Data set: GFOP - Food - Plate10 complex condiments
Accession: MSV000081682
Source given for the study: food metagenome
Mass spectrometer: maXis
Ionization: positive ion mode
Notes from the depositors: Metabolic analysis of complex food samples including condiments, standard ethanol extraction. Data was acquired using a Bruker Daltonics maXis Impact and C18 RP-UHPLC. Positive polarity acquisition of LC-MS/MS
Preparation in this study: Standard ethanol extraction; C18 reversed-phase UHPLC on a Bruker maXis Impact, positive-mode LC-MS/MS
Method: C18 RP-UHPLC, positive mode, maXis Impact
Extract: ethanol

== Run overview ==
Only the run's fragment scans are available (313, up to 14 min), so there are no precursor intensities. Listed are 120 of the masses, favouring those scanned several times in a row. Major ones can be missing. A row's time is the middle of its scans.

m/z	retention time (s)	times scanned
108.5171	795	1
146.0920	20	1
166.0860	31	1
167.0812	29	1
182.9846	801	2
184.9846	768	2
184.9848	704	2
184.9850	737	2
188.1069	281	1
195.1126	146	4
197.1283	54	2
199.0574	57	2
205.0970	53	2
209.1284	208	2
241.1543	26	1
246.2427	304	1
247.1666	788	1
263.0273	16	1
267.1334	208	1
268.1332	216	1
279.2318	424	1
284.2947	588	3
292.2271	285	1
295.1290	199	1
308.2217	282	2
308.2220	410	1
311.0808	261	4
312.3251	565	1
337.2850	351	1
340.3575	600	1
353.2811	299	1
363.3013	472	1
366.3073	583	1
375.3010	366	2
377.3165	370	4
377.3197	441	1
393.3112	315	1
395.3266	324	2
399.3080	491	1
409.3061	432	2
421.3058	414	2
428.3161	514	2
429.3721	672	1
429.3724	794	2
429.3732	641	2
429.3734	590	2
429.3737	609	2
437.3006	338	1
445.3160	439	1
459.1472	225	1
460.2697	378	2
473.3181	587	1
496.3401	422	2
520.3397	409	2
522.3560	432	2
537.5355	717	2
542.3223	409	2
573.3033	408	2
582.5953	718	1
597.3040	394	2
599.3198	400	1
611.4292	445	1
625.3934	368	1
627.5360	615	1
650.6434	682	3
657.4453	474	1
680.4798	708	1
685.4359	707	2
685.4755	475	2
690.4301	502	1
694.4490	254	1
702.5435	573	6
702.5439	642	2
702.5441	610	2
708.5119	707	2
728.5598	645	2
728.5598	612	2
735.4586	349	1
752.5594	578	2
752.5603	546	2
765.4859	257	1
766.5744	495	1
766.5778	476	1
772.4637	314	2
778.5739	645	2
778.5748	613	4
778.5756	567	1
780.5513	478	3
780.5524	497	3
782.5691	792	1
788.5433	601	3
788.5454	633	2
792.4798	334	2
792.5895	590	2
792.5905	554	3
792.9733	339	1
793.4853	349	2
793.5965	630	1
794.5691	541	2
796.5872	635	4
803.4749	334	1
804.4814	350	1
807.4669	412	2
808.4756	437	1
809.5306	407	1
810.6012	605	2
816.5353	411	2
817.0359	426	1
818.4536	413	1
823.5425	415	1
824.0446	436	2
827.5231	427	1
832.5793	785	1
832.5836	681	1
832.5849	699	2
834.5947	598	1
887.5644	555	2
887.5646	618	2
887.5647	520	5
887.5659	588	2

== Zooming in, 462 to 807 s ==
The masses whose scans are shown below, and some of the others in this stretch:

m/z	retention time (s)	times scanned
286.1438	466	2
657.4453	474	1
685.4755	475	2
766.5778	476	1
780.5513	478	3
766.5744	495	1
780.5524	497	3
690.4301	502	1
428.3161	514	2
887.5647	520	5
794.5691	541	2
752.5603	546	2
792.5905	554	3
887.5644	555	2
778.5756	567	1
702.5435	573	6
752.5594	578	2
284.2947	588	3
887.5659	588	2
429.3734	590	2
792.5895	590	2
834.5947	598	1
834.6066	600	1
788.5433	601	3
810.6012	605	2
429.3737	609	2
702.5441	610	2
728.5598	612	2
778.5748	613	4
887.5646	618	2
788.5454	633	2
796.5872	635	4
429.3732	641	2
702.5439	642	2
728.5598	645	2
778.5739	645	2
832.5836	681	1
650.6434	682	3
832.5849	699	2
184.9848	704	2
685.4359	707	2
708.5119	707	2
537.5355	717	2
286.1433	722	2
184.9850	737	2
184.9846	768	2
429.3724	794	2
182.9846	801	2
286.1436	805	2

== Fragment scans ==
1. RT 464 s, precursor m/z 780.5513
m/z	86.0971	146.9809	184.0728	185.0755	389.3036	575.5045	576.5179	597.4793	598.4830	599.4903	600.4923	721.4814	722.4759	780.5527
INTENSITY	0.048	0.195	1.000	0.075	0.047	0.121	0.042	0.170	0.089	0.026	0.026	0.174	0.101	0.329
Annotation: Ion formula probably C42H80NNaO8P+. Class: Glycerophospholipids.
Fragment ions: 86.0971 C5H12N+ | 146.9809 C2H5NaO4P+ | 575.5045 C37H67O4+ | 722.4759 C38H70NNaO8P+ | 780.5527 C42H80NNaO8P+ (precursor)

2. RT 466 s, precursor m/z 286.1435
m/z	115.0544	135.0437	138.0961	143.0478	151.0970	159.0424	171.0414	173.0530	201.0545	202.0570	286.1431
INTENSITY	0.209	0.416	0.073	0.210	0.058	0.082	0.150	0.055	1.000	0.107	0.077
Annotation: Piperine, C17H19NO3, [M+H]+, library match (level 2). SMILES O=C(C=CC=Cc1ccc2c(c1)OCO2)N1CCCCC1.
Fragment ions: 115.0544 C9H7+ | 135.0437 C8H7O2+ | 143.0478 C10H7O+ | 201.0545 C12H9O3+ (piece *C(=O)C=CC=Cc1ccc2c(c1)OCO2) | 286.1431 C17H20NO3+ (precursor)

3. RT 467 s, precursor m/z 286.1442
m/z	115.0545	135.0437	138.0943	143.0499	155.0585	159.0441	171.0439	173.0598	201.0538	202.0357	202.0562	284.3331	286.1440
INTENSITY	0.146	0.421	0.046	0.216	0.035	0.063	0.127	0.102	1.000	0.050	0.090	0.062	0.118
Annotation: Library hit: Piperine; C17H19NO3; [M+H]+; C1CCCN(C(=O)C=CC=Cc2ccc3c(c2)OCO3)C1.
Fragment ions: 115.0545 C9H7+ | 135.0437 C8H7O2+ | 143.0499 C10H7O+ | 159.0441 C10H7O2+ | 171.0439 C11H7O2+ | 173.0598 C11H9O2+ (piece *C=CC=Cc1ccc2c(c1)OCO2) | 201.0538 C12H9O3+ (piece *C(=O)C=CC=Cc1ccc2c(c1)OCO2) | 286.1440 C17H20NO3+ (precursor)

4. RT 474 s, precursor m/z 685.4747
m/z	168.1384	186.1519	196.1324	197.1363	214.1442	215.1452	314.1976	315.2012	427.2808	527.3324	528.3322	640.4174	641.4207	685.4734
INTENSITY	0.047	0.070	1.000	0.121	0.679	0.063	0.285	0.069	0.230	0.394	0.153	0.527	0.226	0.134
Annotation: Tentatively Enniatin I, CCC(C)C1OC(=O)C(C(C)C)N(C)C(=O)C(C(C)C)OC(=O)C(C(C)C)N(C)C(=O)C(C(C)CC)OC(=O)C(C(C)C)N(C)C1=O or a related isomer (C35H61N3O9, [M+NH4]+). Class: Peptidomimetics.
Fragment ions: 168.1384 C10H18NO+ | 196.1324 C11H18NO2+ | 214.1442 C11H20NO3+ | 427.2808 C22H39N2O6+ | 640.4174 C33H58N3O9+ | 685.4734 C35H65N4O9+ (precursor)

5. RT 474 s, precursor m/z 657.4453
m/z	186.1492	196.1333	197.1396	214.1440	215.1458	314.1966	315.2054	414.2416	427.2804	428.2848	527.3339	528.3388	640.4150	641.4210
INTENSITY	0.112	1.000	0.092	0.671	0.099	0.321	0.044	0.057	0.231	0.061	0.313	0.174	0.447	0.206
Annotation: C33H57N3O9, seen as [M+NH4]+. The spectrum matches Enniatin B, CC(C)C1OC(=O)C(C(C)C)N(C)C(=O)C(C(C)C)OC(=O)C(C(C)C)N(C)C(=O)C(C(C)C)OC(=O)C(C(C)C)N(C)C1=O (MSI level 2). (Organic acids and derivatives > Peptidomimetics).
Fragment ions: 186.1492 C10H20NO2+ | 196.1333 C11H18NO2+ | 214.1440 C11H20NO3+ | 314.1966 C16H28NO5+ | 315.2054 C19H27N2O2+ | 427.2804 C22H39N2O6+ | 640.4150 C33H58N3O9+

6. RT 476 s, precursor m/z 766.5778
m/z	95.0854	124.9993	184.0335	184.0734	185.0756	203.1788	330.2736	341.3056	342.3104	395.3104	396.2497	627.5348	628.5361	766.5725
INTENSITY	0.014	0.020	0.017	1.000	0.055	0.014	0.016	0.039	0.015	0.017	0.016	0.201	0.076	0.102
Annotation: Lipid: PC O-36:5 (C44H80NO7P, [M+H]+). Only the total of carbons and double bonds is known.
Fragment ions: 184.0734 C5H15NO4P+ | 627.5348 C41H71O4+ | 766.5725 C44H81NO7P+ (precursor)

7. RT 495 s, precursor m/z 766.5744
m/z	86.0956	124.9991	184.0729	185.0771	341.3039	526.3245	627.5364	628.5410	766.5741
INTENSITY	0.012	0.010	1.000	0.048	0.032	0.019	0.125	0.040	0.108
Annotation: Level 3: PC O-36:5 | C44H80NO7P | [M+H]+.
Fragment ions: 184.0729 C5H15NO4P+ | 627.5364 C41H71O4+ | 766.5741 C44H81NO7P+ (precursor)

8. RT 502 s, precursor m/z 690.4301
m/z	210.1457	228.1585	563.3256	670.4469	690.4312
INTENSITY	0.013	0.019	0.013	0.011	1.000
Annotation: Tentatively Enniatin A1, CCC(C)C1C(=O)OC(C(C)C)C(=O)N(C)C(C(C)CC)C(=O)OC(C(C)C)C(=O)N(C)C(C(C)C)C(=O)OC(C(C)C)C(=O)N1C or a related isomer (C35H61N3O9, [M+Na]+). Class: Peptidomimetics.
Fragment ions: 228.1585 C12H22NO3+ | 690.4312 C35H61N3NaO9+ (precursor)
Chance of each structure for C35H61N3O9 [M+Na]+: Enniatin A1, CCC(C)C1C(=O)OC(C(C)C)C(=O)N(C)C(C(C)CC)C(=O)OC(C(C)C)C(=O)N(C)C(C(C)C)C(=O)OC(C(C)C)C(=O)N1C (0.27) | Enniatin I, CCC(C)C1OC(=O)C(C(C)C)N(C)C(=O)C(C(C)C)OC(=O)C(C(C)C)N(C)C(=O)C(C(C)CC)OC(=O)C(C(C)C)N(C)C1=O (0.05) | Enniatin G, CC(C)CC1C(=O)OC(C(C)C)C(=O)N(C)C(C(C)C)C(=O)OC(C(C)C)C(=O)N(C)C(CC(C)C)C(=O)OC(C(C)C)C(=O)N1C (0.04) | other (0.64)

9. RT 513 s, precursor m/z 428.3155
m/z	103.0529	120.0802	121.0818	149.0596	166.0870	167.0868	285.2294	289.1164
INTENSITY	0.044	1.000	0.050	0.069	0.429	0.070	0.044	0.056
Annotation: C27H41NO3, seen as [M+H]+: FA 18:2 amide of phenylalanine.
Fragment ions: 120.0802 C8H10N+ | 149.0596 C9H9O2+ | 166.0870 C9H12NO2+

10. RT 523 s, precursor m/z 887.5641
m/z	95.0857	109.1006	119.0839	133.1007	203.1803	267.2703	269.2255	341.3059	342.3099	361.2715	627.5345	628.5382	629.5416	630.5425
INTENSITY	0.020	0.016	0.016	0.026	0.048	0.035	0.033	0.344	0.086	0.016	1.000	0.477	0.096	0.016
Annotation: Ion C47H84O13P+, likely [M+H]+ of C47H83O13P; structure open. Class: Glycerophospholipids.
Fragment ions: 203.1803 C15H23+ | 341.3059 C21H41O3+ | 627.5345 C41H71O4+

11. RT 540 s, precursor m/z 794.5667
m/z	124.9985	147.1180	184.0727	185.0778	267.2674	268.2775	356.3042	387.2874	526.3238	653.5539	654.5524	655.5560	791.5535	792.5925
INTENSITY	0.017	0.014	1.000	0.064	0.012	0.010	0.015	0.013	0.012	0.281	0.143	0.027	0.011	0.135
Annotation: Ion formula C45H81NO8P+; adduct and structure open.
Fragment ions: 184.0727 C5H15NO4P+

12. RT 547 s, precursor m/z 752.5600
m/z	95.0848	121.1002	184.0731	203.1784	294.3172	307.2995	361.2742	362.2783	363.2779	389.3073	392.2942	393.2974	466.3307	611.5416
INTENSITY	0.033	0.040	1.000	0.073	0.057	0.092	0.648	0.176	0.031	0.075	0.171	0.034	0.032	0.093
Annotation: Ion formula C43H79NO7P+; adduct and structure open.
Fragment ions: 121.1002 C9H13+ | 184.0731 C5H15NO4P+ | 203.1784 C15H23+ | 307.2995 C21H39O+ | 361.2742 C23H37O3+ | 611.5416 C41H71O3+

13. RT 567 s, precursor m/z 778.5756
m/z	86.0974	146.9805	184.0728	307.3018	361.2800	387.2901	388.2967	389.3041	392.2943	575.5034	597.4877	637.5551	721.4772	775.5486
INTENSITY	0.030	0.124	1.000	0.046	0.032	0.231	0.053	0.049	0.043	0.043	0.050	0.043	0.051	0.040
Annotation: Ion C45H81NO7P+, likely [M+H]+ of C45H80NO7P; structure open.
Fragment ions: 184.0728 C5H15NO4P+ | 387.2901 C25H39O3+ | 389.3041 C25H41O3+ | 392.2943 C27H38NO+ | 575.5034 C37H67O4+ | 637.5551 C43H73O3+

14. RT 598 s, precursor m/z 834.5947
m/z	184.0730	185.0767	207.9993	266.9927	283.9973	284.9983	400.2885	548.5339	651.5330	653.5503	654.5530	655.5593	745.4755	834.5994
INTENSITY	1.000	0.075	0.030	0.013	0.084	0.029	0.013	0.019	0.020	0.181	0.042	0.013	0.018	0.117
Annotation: Likely the lipid PC 40:6 (C48H84NO8P, [M+H]+).
Fragment ions: 184.0730 C5H15NO4P+ | 834.5994 C48H85NO8P+ (precursor)

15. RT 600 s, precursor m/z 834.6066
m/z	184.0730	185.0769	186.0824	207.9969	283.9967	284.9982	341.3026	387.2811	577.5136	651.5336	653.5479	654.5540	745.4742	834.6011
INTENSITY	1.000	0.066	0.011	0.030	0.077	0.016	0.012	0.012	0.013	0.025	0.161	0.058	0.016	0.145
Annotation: Likely the lipid PC 40:6 (C48H84NO8P, [M+H]+).
Fragment ions: 184.0730 C5H15NO4P+ | 283.9967 C10H7NO7P+ | 834.6011 C48H85NO8P+ (precursor)

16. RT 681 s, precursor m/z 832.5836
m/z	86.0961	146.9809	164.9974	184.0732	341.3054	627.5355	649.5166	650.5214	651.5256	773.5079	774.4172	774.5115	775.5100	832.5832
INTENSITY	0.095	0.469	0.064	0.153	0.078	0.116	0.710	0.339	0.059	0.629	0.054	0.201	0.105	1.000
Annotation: Ion formula probably C46H84NNaO8P+. Class: Glycerophospholipids.
Fragment ions: 86.0961 C5H12N+ | 146.9809 C2H5NaO4P+ | 341.3054 C21H41O3+ | 627.5355 C41H71O4+ | 773.5079 C43H75NaO8P+ | 832.5832 C46H84NNaO8P+ (precursor)

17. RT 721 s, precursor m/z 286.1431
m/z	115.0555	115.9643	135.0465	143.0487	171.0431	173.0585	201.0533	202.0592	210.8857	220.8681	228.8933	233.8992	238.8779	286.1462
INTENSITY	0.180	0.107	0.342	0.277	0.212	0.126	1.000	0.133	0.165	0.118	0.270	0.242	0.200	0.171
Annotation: Ion formula C17H20NO3+; adduct and structure open.

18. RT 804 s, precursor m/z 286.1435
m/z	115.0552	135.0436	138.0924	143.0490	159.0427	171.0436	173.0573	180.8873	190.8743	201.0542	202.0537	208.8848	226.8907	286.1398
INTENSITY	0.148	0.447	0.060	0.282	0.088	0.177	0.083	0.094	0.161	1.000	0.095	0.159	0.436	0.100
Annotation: Ion formula probably C17H20NO3+. The call may need more than this one scan.
Fragment ions: 135.0436 C8H7O2+ | 143.0490 C10H7O+ | 171.0436 C11H7O2+ | 201.0542 C12H9O3+ | 286.1398 C17H20NO3+ (precursor)

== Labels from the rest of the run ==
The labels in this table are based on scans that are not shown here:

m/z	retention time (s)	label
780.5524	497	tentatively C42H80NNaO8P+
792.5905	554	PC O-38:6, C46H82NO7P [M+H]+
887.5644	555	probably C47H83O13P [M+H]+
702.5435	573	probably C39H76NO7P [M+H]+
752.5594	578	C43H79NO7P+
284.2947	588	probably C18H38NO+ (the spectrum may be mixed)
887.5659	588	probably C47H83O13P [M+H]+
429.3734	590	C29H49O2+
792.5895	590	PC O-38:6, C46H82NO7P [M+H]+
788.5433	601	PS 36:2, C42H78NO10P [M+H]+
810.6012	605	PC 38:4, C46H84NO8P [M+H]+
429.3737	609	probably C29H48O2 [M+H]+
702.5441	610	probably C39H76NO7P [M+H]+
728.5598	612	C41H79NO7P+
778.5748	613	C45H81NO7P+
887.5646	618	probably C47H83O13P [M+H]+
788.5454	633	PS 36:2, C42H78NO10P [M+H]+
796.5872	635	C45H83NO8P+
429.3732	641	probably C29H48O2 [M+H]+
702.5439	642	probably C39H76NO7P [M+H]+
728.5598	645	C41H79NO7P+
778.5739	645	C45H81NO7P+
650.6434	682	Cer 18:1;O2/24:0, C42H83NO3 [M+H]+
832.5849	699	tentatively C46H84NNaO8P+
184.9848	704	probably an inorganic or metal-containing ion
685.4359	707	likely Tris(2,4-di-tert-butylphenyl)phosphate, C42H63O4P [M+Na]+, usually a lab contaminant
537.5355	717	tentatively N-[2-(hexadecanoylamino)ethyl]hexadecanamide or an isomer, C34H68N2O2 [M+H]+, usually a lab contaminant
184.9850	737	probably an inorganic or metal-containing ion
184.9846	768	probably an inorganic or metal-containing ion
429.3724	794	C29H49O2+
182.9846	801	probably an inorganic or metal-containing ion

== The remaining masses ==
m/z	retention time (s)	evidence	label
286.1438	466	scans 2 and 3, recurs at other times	putatively Piperine, C17H19NO3 [M+H]+ (perhaps background, or a peak's tail)
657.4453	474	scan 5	putatively Enniatin B, C33H57N3O9 [M+NH4]+
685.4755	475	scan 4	tentatively Enniatin I or an isomer, C35H61N3O9 [M+NH4]+
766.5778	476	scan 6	PC O-36:5, C44H80NO7P [M+H]+
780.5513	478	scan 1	tentatively C42H80NNaO8P+
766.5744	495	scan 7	PC O-36:5, C44H80NO7P [M+H]+
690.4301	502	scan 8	tentatively Enniatin A1 or an isomer, C35H61N3O9 [M+Na]+
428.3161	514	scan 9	putatively FA 18:2 amide of phenylalanine, C27H41NO3 [M+H]+
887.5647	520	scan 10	probably C47H83O13P [M+H]+
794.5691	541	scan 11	C45H81NO8P+
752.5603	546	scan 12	C43H79NO7P+
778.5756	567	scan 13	probably C45H80NO7P [M+H]+
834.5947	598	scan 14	likely PC 40:6, C48H84NO8P [M+H]+
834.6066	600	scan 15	likely PC 40:6, C48H84NO8P [M+H]+
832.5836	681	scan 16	tentatively C46H84NNaO8P+
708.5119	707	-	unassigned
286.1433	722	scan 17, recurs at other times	probably C17H20NO3+ (perhaps background, or a peak's tail)
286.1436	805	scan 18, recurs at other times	tentatively C17H20NO3+ (perhaps background, or a peak's tail)